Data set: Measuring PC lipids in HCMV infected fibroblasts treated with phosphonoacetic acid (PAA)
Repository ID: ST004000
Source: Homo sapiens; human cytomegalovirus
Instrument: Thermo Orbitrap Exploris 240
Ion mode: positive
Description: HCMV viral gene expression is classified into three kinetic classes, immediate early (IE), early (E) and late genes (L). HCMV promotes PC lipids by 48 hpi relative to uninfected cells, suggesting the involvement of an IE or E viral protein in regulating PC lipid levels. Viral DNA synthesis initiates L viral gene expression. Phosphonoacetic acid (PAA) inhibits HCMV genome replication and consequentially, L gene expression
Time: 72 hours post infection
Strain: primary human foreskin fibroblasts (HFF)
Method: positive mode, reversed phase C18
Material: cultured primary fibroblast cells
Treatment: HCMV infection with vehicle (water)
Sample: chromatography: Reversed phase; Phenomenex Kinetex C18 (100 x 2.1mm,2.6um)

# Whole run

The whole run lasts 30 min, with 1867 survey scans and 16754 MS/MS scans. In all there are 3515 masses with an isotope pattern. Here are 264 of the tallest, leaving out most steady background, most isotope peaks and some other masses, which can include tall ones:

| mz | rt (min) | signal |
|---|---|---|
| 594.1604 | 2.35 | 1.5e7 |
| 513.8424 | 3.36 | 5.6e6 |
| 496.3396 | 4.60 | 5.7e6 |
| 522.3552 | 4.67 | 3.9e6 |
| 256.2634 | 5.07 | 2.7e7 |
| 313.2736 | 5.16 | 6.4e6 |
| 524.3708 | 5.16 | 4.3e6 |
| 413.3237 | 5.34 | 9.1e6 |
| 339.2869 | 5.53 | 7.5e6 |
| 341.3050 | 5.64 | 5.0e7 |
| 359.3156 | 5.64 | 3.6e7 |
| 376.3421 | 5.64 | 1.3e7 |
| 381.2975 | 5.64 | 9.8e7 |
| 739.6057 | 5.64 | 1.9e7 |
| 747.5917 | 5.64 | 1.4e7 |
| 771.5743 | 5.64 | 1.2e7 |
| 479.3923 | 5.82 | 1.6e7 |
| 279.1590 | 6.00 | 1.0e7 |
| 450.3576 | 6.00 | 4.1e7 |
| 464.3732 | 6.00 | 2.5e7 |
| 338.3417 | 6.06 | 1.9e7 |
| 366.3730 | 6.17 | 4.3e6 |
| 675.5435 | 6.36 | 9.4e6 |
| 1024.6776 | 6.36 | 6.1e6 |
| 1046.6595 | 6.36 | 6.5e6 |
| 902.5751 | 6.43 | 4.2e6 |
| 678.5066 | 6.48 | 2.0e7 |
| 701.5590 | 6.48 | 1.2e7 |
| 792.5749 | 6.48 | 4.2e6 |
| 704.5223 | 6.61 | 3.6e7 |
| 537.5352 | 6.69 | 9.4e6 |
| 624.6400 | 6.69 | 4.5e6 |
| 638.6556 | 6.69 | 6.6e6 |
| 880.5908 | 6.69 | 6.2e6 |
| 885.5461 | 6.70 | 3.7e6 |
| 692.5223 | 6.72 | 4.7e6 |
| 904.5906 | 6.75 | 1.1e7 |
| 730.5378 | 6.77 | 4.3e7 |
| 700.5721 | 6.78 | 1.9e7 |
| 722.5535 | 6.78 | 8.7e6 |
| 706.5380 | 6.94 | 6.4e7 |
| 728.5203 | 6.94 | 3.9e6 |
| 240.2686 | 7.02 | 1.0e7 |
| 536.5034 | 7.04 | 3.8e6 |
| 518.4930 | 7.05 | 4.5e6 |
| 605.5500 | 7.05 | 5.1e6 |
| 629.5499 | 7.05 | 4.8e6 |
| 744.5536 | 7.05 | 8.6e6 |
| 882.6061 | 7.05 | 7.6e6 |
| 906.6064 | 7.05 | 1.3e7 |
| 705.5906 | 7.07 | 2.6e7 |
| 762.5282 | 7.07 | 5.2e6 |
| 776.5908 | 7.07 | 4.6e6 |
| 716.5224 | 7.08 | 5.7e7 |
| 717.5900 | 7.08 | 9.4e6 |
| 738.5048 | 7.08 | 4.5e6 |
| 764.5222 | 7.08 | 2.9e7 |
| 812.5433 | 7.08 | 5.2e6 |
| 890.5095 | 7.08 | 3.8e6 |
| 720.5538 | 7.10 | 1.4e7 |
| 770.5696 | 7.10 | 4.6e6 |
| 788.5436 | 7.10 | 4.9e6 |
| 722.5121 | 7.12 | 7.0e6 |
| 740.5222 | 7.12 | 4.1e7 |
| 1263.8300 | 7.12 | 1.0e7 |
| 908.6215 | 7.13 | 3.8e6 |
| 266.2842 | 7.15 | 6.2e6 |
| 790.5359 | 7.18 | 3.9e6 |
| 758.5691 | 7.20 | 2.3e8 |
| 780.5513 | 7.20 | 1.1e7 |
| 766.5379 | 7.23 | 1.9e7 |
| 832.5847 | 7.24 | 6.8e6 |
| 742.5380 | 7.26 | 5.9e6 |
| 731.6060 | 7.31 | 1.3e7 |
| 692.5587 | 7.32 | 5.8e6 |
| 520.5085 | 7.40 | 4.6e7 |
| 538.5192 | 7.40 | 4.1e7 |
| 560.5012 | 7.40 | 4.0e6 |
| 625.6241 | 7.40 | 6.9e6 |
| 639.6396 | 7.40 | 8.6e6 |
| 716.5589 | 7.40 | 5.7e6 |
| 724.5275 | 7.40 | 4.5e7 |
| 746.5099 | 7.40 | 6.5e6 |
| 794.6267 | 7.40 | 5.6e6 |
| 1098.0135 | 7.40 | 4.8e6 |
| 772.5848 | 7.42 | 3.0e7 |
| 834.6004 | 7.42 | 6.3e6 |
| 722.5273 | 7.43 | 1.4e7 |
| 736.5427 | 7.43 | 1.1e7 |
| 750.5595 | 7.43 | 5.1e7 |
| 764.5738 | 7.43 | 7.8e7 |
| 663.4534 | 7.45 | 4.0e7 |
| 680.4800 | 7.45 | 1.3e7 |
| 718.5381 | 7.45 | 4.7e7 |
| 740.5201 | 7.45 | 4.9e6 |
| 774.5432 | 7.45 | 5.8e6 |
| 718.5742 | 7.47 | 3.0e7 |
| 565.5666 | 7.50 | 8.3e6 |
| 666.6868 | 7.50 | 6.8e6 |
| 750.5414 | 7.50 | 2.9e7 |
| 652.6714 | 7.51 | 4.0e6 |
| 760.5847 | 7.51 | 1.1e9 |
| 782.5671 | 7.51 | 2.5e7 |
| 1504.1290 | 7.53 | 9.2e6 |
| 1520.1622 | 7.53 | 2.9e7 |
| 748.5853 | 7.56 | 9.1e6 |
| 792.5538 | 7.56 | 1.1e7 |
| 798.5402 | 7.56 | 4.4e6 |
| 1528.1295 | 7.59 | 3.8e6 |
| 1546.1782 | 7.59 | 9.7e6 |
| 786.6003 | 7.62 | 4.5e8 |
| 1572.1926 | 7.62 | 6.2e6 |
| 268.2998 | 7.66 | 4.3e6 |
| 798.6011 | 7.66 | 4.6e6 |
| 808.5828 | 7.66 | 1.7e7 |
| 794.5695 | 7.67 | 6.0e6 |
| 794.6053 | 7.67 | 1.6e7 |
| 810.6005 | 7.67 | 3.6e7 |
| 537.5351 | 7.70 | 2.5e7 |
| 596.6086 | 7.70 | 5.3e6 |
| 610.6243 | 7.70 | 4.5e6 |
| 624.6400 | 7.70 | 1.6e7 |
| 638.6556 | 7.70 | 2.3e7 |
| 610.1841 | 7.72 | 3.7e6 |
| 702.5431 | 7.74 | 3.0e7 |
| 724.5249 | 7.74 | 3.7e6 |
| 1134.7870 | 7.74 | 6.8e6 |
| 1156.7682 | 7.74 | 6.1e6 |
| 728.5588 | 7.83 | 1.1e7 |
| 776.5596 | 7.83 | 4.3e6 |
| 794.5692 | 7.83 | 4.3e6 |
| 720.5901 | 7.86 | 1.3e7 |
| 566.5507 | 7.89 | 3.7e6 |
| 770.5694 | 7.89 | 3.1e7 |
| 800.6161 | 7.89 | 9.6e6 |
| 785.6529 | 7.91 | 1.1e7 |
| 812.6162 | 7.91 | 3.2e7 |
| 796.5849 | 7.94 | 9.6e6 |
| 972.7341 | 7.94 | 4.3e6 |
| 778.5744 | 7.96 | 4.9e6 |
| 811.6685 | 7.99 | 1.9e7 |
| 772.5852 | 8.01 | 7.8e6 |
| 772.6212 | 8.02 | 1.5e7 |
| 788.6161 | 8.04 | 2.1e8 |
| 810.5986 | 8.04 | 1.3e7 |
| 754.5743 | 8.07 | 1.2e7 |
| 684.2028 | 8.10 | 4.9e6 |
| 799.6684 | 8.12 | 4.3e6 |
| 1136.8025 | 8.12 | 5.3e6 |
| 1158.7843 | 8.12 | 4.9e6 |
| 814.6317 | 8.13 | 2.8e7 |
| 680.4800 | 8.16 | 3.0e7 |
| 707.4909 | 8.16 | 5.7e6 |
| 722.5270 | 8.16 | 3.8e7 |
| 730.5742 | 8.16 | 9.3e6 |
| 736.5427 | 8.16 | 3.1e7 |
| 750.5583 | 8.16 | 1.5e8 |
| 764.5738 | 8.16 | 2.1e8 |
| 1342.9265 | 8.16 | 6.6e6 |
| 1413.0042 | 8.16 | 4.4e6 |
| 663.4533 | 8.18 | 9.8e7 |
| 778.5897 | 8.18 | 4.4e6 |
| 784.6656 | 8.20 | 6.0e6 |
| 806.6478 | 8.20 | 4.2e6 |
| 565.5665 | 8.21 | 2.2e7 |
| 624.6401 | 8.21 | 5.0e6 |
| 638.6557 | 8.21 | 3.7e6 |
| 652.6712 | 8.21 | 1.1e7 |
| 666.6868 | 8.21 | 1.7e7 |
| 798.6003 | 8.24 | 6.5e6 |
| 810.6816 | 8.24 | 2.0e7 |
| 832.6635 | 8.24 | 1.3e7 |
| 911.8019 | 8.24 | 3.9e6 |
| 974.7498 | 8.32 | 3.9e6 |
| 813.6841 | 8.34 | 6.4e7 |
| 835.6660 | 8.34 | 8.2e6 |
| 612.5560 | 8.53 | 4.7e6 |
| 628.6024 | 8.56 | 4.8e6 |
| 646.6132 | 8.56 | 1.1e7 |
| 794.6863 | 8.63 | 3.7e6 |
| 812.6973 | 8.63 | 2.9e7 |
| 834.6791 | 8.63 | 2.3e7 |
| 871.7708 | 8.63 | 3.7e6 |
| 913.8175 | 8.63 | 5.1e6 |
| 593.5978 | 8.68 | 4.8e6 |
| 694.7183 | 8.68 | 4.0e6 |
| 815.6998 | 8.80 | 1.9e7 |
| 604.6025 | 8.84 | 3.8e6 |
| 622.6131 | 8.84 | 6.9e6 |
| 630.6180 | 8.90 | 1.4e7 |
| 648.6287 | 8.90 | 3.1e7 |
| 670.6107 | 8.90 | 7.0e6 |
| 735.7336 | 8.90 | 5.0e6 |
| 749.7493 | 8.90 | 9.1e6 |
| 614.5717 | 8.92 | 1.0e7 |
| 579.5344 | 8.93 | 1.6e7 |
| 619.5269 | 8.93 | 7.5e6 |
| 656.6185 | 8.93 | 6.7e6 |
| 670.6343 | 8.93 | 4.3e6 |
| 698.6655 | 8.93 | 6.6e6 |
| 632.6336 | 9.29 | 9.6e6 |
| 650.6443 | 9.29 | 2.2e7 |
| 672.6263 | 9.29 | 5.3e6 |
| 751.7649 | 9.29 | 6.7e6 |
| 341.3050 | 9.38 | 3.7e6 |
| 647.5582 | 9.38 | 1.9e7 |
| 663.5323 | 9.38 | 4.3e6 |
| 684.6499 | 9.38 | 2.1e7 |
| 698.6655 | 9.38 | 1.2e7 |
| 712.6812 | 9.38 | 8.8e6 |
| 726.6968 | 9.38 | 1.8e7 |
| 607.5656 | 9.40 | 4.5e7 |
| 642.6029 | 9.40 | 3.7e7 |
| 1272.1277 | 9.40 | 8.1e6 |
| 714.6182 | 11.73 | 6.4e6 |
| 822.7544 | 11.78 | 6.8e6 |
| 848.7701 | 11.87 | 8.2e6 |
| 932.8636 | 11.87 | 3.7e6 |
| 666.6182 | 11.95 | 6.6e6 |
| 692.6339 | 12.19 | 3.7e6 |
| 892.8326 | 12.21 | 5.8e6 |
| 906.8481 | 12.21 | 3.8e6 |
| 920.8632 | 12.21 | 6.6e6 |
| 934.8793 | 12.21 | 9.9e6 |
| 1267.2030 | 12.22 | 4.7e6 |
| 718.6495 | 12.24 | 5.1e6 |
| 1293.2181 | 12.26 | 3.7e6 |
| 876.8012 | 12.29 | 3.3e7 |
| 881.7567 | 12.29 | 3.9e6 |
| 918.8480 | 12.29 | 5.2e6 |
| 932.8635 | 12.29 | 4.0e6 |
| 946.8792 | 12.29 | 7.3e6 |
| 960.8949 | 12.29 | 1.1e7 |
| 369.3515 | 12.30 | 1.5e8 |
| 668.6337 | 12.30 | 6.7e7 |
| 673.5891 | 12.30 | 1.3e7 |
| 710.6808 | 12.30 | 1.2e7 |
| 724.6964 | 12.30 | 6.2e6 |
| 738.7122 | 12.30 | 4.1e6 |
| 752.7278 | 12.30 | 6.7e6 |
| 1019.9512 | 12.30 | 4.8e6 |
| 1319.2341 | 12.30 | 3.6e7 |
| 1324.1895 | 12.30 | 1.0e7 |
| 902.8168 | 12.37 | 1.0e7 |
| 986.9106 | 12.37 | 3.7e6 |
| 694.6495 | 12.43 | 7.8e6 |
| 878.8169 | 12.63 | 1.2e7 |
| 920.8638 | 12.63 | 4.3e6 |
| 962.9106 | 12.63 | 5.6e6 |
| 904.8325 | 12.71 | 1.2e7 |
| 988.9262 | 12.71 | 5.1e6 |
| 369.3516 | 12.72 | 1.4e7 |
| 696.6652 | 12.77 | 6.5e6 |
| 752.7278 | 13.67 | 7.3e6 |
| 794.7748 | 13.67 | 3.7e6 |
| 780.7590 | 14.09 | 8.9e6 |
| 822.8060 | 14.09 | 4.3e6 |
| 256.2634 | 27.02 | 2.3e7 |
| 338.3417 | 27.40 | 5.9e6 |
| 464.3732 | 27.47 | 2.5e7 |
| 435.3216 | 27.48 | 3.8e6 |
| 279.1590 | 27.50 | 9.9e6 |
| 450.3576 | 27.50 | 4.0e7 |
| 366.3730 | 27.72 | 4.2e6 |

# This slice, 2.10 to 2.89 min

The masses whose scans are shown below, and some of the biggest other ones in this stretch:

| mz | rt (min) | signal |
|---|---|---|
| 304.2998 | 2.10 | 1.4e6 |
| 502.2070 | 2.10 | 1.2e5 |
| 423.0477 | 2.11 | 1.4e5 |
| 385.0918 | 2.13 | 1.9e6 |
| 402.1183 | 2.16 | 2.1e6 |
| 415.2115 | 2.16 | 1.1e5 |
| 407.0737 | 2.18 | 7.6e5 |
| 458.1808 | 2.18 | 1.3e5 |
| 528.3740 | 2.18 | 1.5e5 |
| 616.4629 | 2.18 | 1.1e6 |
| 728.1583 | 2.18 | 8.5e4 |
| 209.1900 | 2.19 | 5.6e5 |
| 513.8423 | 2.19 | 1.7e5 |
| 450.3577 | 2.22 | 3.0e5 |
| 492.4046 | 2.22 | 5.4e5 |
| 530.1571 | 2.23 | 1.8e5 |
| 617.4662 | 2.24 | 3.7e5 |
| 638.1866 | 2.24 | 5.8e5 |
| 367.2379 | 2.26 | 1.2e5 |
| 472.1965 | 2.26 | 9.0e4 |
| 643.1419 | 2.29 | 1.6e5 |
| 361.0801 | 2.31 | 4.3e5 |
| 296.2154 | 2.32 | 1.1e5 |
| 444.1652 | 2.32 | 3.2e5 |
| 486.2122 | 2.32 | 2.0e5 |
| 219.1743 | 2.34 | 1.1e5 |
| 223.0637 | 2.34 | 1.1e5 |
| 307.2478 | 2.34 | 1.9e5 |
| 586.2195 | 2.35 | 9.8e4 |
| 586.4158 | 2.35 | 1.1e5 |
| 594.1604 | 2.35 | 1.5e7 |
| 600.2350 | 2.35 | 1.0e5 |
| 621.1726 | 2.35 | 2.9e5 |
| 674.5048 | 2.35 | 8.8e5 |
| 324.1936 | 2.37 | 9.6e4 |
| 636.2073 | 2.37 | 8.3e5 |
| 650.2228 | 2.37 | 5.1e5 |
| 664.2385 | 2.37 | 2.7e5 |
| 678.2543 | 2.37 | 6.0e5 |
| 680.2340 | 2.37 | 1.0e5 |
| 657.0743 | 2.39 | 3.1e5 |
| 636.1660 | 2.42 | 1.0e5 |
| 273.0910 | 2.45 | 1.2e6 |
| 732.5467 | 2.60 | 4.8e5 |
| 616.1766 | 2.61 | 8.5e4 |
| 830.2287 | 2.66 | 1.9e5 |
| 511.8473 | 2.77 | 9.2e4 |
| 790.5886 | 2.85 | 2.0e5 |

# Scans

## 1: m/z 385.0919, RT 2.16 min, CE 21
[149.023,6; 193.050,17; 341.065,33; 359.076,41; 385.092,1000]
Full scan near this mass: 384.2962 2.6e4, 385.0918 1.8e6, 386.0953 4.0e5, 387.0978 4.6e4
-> Tentatively O=C1OCCOC(=O)c2ccc(cc2)C(=O)OCCOC(=O)c2ccc1cc2 (C20H16O8, [M+H]+).
Peaks: 149.023 C8H5O3+; 193.050 C10H9O4+; 341.065 C18H13O7+ (loss of C2H4O); 359.076 C18H15O8+ (loss of C2H2); 385.092 C20H17O8+ (precursor)
Candidates for C20H16O8 [M+H]+, with the chance of each: O=C1OCCOC(=O)c2ccc(cc2)C(=O)OCCOC(=O)c2ccc1cc2: 0.63; O=C1OCCOC(=O)c2cccc(c2)C(=O)OCCOC(=O)c2cccc1c2: 0.05; not listed: 0.32

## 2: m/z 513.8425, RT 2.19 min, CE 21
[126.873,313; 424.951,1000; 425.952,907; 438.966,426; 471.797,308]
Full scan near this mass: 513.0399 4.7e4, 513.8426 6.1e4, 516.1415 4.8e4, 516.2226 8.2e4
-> Likely inorganic or metal-containing ion.

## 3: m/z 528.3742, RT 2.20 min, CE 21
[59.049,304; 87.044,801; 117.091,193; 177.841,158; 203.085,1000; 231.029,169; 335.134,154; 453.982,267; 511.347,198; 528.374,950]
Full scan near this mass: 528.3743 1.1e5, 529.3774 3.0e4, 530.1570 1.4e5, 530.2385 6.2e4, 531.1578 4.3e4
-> Best ion formula, uncertain: C25H54NO10+. This spectrum alone may not be enough to confirm it.
Peaks: 59.049 C3H7O+; 87.044 C4H7O2+; 117.091 C6H13O2+; 203.085 C16H11+; 511.347 C25H51O10+ (loss of NH3); 528.374 C25H54NO10+ (precursor)

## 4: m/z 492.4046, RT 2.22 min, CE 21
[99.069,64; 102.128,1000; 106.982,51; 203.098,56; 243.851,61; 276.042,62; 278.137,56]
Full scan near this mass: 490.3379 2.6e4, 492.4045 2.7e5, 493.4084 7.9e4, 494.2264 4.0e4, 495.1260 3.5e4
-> Best ion formula, uncertain: C30H54NO4+. A better scan would help confirm this.

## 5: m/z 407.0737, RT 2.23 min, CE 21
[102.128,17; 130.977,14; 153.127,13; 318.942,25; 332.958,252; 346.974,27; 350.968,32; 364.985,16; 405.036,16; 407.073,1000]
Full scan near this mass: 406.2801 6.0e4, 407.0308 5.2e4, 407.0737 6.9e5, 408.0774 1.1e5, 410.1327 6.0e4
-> Appears at about the same time as scan 1, and the two masses fit one molecule, C20H16O8, as [M+H]+ there and [M+Na]+ here. From this scan alone: Likely inorganic or metal-containing ion.

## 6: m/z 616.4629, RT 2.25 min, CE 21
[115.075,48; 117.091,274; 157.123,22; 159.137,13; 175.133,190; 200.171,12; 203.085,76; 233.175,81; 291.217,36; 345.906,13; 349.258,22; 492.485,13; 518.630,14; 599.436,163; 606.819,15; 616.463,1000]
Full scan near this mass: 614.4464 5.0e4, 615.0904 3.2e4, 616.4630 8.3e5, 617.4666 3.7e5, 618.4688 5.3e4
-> PPG (10), CC(O)COC(C)COC(C)COC(C)COC(C)COC(C)COC(C)COC(C)COC(C)COC(C)CO or a close isomer (C30H62O11, [M+NH4]+).
Peaks: 115.075 C6H11O2+; 117.091 C6H13O2+; 157.123 C9H17O2+; 159.137 C9H19O2+; 175.133 C9H19O3+; 203.085 C16H11+; 233.175 C12H25O4+; 291.217 C15H31O5+; 599.436 C30H63O11+ (loss of NH3); 616.463 C30H66NO11+ (precursor)
Candidates for C30H62O11 [M+NH4]+, with the chance of each: PPG (10), CC(O)COC(C)COC(C)COC(C)COC(C)COC(C)COC(C)COC(C)COC(C)COC(C)CO: 0.46; CC(O)COC(C)COC(C)COC(C)COC(C)COCC(C)OCC(C)OCC(C)OCC(C)OCC(C)O: 0.10; not listed: 0.44

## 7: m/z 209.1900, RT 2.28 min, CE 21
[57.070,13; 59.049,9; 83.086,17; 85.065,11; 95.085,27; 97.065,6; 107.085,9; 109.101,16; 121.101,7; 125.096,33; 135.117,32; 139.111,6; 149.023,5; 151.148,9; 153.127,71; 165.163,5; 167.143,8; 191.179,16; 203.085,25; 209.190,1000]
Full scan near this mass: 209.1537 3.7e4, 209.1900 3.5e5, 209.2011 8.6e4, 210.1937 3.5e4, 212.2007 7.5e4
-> Ion formula C14H25O+; adduct and structure open.
Peaks: 57.070 C4H9+; 59.049 C3H7O+; 83.086 C6H11+; 85.065 C5H9O+; 95.085 C7H11+; 97.065 C6H9O+; 107.085 C8H11+; 109.101 C8H13+; 121.101 C9H13+ (loss of C5H12O); 125.096 C8H13O+ (loss of C6H12); 135.117 C10H15+ (loss of C4H10O); 139.111 C9H15O+ (loss of C5H10); 151.148 C11H19+ (loss of C3H6O); 153.127 C10H17O+ (loss of C4H8); 165.163 C12H21+ (loss of C2H4O); 167.143 C11H19O+ (loss of C3H6); 191.179 C14H23+ (loss of H2O); 209.190 C14H25O+ (precursor)

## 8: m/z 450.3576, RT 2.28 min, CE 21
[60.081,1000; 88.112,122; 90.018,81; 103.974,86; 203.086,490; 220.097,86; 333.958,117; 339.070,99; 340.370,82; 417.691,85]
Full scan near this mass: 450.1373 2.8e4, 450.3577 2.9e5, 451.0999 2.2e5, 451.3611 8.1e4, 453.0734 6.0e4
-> Best ion formula, uncertain: C27H48NO4+.
Peaks: 60.081 C3H10N+; 88.112 C5H14N+; 90.018 C2H4NO3+; 220.097 C12H14NO3+

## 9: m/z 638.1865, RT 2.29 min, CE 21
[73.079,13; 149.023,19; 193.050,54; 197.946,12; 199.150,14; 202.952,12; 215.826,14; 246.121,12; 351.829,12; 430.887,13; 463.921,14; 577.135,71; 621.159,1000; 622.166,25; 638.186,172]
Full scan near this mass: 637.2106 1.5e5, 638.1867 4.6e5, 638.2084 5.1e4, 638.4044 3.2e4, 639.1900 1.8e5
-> Best ion formula, uncertain: C32H32NO13+.
Peaks: 193.050 C10H9O4+; 577.135 C30H25O12+ (loss of C2H7NO); 621.159 C32H29O13+ (loss of NH3); 638.186 C32H32NO13+ (precursor)

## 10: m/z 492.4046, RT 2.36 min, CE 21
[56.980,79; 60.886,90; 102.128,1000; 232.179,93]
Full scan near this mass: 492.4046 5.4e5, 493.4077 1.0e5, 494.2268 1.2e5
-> Best ion formula, uncertain: C30H54NO4+. A better scan would help confirm this.
Peaks: 102.128 C6H16N+

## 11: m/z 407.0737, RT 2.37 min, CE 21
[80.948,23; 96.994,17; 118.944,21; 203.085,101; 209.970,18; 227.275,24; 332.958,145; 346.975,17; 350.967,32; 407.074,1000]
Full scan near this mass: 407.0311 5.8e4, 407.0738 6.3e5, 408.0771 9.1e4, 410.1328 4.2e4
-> This mass peaks at the same time as that of scan 1, and together they fit one molecule, C20H16O8, as [M+H]+ there and [M+Na]+ here. So this ion is probably C20H16NaO8+.

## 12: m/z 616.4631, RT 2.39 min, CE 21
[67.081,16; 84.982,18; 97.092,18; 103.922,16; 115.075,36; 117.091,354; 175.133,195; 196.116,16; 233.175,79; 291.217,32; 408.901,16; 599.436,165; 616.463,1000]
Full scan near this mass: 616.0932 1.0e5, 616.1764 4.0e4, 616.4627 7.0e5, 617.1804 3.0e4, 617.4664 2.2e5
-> PPG (10), CC(O)COC(C)COC(C)COC(C)COC(C)COC(C)COC(C)COC(C)COC(C)COC(C)CO or a close isomer (C30H62O11, [M+NH4]+).
Peaks: 115.075 C6H11O2+; 117.091 C6H13O2+; 175.133 C9H19O3+; 233.175 C12H25O4+; 291.217 C15H31O5+; 599.436 C30H63O11+ (loss of NH3); 616.463 C30H66NO11+ (precursor)
Candidates for C30H62O11 [M+NH4]+, with the chance of each: PPG (10), CC(O)COC(C)COC(C)COC(C)COC(C)COC(C)COC(C)COC(C)COC(C)COC(C)CO: 0.46; CC(O)COC(C)COC(C)COC(C)COC(C)COCC(C)OCC(C)OCC(C)OCC(C)OCC(C)O: 0.10; not listed: 0.44

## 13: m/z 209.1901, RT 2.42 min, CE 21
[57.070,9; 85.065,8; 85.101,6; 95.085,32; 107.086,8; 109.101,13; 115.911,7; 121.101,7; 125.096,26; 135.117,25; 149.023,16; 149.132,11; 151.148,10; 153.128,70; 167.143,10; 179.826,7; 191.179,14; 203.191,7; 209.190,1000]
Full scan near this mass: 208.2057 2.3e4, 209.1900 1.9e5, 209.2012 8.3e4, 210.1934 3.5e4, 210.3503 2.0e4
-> Ion formula C14H25O+; adduct and structure open.
Peaks: 57.070 C4H9+; 85.065 C5H9O+; 85.101 C6H13+; 95.085 C7H11+; 107.086 C8H11+; 109.101 C8H13+; 121.101 C9H13+ (loss of C5H12O); 125.096 C8H13O+ (loss of C6H12); 135.117 C10H15+ (loss of C4H10O); 149.132 C11H17+ (loss of C3H8O); 151.148 C11H19+ (loss of C3H6O); 153.128 C10H17O+ (loss of C4H8); 167.143 C11H19O+ (loss of C3H6); 191.179 C14H23+ (loss of H2O); 209.190 C14H25O+ (precursor)

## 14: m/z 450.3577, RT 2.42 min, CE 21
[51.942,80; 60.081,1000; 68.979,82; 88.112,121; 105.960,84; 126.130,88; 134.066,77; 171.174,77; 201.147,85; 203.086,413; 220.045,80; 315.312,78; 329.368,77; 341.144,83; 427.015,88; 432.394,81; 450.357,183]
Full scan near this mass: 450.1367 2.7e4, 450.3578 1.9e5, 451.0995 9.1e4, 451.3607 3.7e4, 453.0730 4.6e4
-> Best ion formula, uncertain: C27H48NO4+. A better scan would help confirm this.
Peaks: 60.081 C3H10N+; 88.112 C5H14N+; 171.174 C11H23O+; 450.357 C27H48NO4+ (precursor)

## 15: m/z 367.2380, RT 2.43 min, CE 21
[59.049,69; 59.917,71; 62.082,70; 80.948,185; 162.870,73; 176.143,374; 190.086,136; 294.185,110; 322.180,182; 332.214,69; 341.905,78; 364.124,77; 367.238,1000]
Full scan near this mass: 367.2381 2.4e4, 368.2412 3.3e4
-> Mass differences fit C2H7N to 322.180. No confident formula. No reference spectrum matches.

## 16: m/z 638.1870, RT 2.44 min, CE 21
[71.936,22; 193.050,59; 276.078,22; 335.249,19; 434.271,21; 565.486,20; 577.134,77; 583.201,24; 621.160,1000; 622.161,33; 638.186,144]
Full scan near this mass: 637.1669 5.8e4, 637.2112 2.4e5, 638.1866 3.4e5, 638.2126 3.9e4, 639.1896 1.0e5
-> Best ion formula, uncertain: C32H32NO13+.
Peaks: 193.050 C10H9O4+; 577.134 C30H25O12+ (loss of C2H7NO); 621.160 C32H29O13+ (loss of NH3); 638.186 C32H32NO13+ (precursor)

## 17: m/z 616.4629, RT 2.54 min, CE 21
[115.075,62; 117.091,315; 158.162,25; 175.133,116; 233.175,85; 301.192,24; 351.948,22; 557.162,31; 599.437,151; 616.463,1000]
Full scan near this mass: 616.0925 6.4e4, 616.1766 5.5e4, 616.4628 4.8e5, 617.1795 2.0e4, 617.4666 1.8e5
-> PPG (10), CC(O)COC(C)COC(C)COC(C)COC(C)COC(C)COC(C)COC(C)COC(C)COC(C)CO or a close isomer (C30H62O11, [M+NH4]+).
Peaks: 115.075 C6H11O2+; 117.091 C6H13O2+; 175.133 C9H19O3+; 233.175 C12H25O4+; 599.437 C30H63O11+ (loss of NH3); 616.463 C30H66NO11+ (precursor)
Candidates for C30H62O11 [M+NH4]+, with the chance of each: PPG (10), CC(O)COC(C)COC(C)COC(C)COC(C)COC(C)COC(C)COC(C)COC(C)COC(C)CO: 0.46; CC(O)COC(C)COC(C)COC(C)COC(C)COCC(C)OCC(C)OCC(C)OCC(C)OCC(C)O: 0.10; not listed: 0.44

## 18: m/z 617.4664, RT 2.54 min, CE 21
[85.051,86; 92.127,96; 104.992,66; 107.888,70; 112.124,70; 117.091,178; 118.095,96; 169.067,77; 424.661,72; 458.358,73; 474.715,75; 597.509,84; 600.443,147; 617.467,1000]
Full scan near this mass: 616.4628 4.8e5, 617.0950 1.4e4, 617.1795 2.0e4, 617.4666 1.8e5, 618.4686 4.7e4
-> Ion formula C30H66NO11+; adduct and structure open. What was isolated is the M+1 isotope of that ion.

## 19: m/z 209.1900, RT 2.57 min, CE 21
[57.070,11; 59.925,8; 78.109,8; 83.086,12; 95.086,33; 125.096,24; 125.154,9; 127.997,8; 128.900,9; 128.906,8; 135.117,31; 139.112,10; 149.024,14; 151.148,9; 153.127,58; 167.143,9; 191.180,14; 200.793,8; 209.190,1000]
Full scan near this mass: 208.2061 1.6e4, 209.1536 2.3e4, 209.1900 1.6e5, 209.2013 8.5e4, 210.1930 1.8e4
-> Ion formula C14H25O+; adduct and structure open.
Peaks: 57.070 C4H9+; 83.086 C6H11+; 95.086 C7H11+; 125.096 C8H13O+ (loss of C6H12); 135.117 C10H15+ (loss of C4H10O); 139.112 C9H15O+ (loss of C5H10); 151.148 C11H19+ (loss of C3H6O); 153.127 C10H17O+ (loss of C4H8); 167.143 C11H19O+ (loss of C3H6); 191.180 C14H23+ (loss of H2O); 209.190 C14H25O+ (precursor)

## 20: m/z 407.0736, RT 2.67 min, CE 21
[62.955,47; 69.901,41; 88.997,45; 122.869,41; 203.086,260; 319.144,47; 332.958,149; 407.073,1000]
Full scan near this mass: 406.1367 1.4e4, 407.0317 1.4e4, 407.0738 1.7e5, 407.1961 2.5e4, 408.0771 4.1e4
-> This mass peaks at the same time as that of scan 1, and the two masses fit one molecule, C20H16O8, as [M+H]+ there and [M+Na]+ here. So this ion is probably C20H16NaO8+.

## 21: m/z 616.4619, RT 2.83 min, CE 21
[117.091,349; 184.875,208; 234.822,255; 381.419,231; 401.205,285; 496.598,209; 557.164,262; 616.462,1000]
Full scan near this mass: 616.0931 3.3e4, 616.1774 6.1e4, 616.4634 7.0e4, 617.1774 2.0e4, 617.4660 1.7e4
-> Ion formula C30H66NO11+; adduct and structure open. A better scan would help confirm this. The spectrum may be mixed.

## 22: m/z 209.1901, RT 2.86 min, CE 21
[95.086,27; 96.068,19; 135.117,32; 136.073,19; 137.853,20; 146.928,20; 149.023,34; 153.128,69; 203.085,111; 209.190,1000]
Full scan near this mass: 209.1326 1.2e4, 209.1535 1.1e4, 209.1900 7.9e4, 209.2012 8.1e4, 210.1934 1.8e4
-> Ion formula C14H25O+; adduct and structure open. A better scan would help confirm this. The spectrum may be mixed.

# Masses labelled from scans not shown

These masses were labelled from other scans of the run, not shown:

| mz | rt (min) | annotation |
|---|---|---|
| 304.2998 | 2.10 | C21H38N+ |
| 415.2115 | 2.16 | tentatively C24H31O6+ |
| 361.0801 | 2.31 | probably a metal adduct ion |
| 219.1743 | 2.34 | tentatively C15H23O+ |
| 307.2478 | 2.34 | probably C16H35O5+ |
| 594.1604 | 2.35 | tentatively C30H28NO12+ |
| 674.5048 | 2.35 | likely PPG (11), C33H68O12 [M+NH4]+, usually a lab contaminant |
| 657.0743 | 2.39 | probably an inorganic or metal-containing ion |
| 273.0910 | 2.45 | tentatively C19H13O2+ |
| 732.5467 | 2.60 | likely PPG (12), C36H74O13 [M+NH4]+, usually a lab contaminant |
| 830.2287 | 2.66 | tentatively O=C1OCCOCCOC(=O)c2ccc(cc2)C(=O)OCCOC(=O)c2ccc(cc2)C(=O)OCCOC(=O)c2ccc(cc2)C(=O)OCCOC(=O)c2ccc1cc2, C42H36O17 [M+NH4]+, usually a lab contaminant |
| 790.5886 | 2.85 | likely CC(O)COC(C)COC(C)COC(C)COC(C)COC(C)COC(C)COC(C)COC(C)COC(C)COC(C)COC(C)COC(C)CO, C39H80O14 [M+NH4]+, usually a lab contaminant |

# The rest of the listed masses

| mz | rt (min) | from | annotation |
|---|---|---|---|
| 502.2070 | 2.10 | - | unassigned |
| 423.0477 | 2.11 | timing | probably [M+K]+ of the molecule that gives 385.0918 (C20H16O8), usually a lab contaminant |
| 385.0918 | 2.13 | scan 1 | tentatively O=C1OCCOC(=O)c2ccc(cc2)C(=O)OCCOC(=O)c2ccc1cc2, C20H16O8 [M+H]+, usually a lab contaminant |
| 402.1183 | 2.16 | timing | probably [M+NH4]+ of the molecule that gives 385.0918 (C20H16O8), usually a lab contaminant |
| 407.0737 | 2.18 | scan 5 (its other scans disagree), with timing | probably [M+Na]+ of the molecule that gives 385.0918 (C20H16O8), usually a lab contaminant |
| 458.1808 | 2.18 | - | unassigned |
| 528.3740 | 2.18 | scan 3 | tentatively C25H54NO10+ |
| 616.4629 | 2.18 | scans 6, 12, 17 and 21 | PPG (10) or an isomer, C30H62O11 [M+NH4]+, usually a lab contaminant |
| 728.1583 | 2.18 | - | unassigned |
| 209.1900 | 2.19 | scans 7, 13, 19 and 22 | C14H25O+ |
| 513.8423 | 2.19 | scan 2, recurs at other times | probably an inorganic or metal-containing ion (perhaps background, or a peak's tail) |
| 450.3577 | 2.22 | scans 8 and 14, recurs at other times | tentatively C27H48NO4+ (perhaps background, or a peak's tail) |
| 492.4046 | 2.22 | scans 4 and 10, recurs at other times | tentatively C30H54NO4+ (perhaps background, or a peak's tail) |
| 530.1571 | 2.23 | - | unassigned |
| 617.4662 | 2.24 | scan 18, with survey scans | probably an isotope peak of 616.4629 |
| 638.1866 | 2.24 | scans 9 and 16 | tentatively C32H32NO13+ |
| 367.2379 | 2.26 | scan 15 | unassigned |
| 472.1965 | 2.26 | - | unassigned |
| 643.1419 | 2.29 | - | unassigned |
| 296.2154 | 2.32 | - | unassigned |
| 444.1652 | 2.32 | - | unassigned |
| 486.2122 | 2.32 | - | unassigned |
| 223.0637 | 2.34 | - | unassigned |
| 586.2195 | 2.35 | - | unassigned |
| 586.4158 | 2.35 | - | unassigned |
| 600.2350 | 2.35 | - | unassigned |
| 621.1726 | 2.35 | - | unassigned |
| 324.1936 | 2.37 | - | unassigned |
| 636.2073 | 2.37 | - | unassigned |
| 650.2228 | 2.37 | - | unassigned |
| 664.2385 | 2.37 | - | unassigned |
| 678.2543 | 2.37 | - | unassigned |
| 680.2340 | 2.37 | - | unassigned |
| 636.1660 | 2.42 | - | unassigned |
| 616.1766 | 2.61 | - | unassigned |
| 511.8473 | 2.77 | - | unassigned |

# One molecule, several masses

- At 2.13 min, 4 masses probably come from one molecule, tentatively O=C1OCCOC(=O)c2ccc(cc2)C(=O)OCCOC(=O)c2ccc1cc2 (C20H16O8), usually a lab contaminant: 385.0918 [M+H]+, 407.0737 [M+Na]+, 402.1183 [M+NH4]+ and 423.0477 [M+K]+.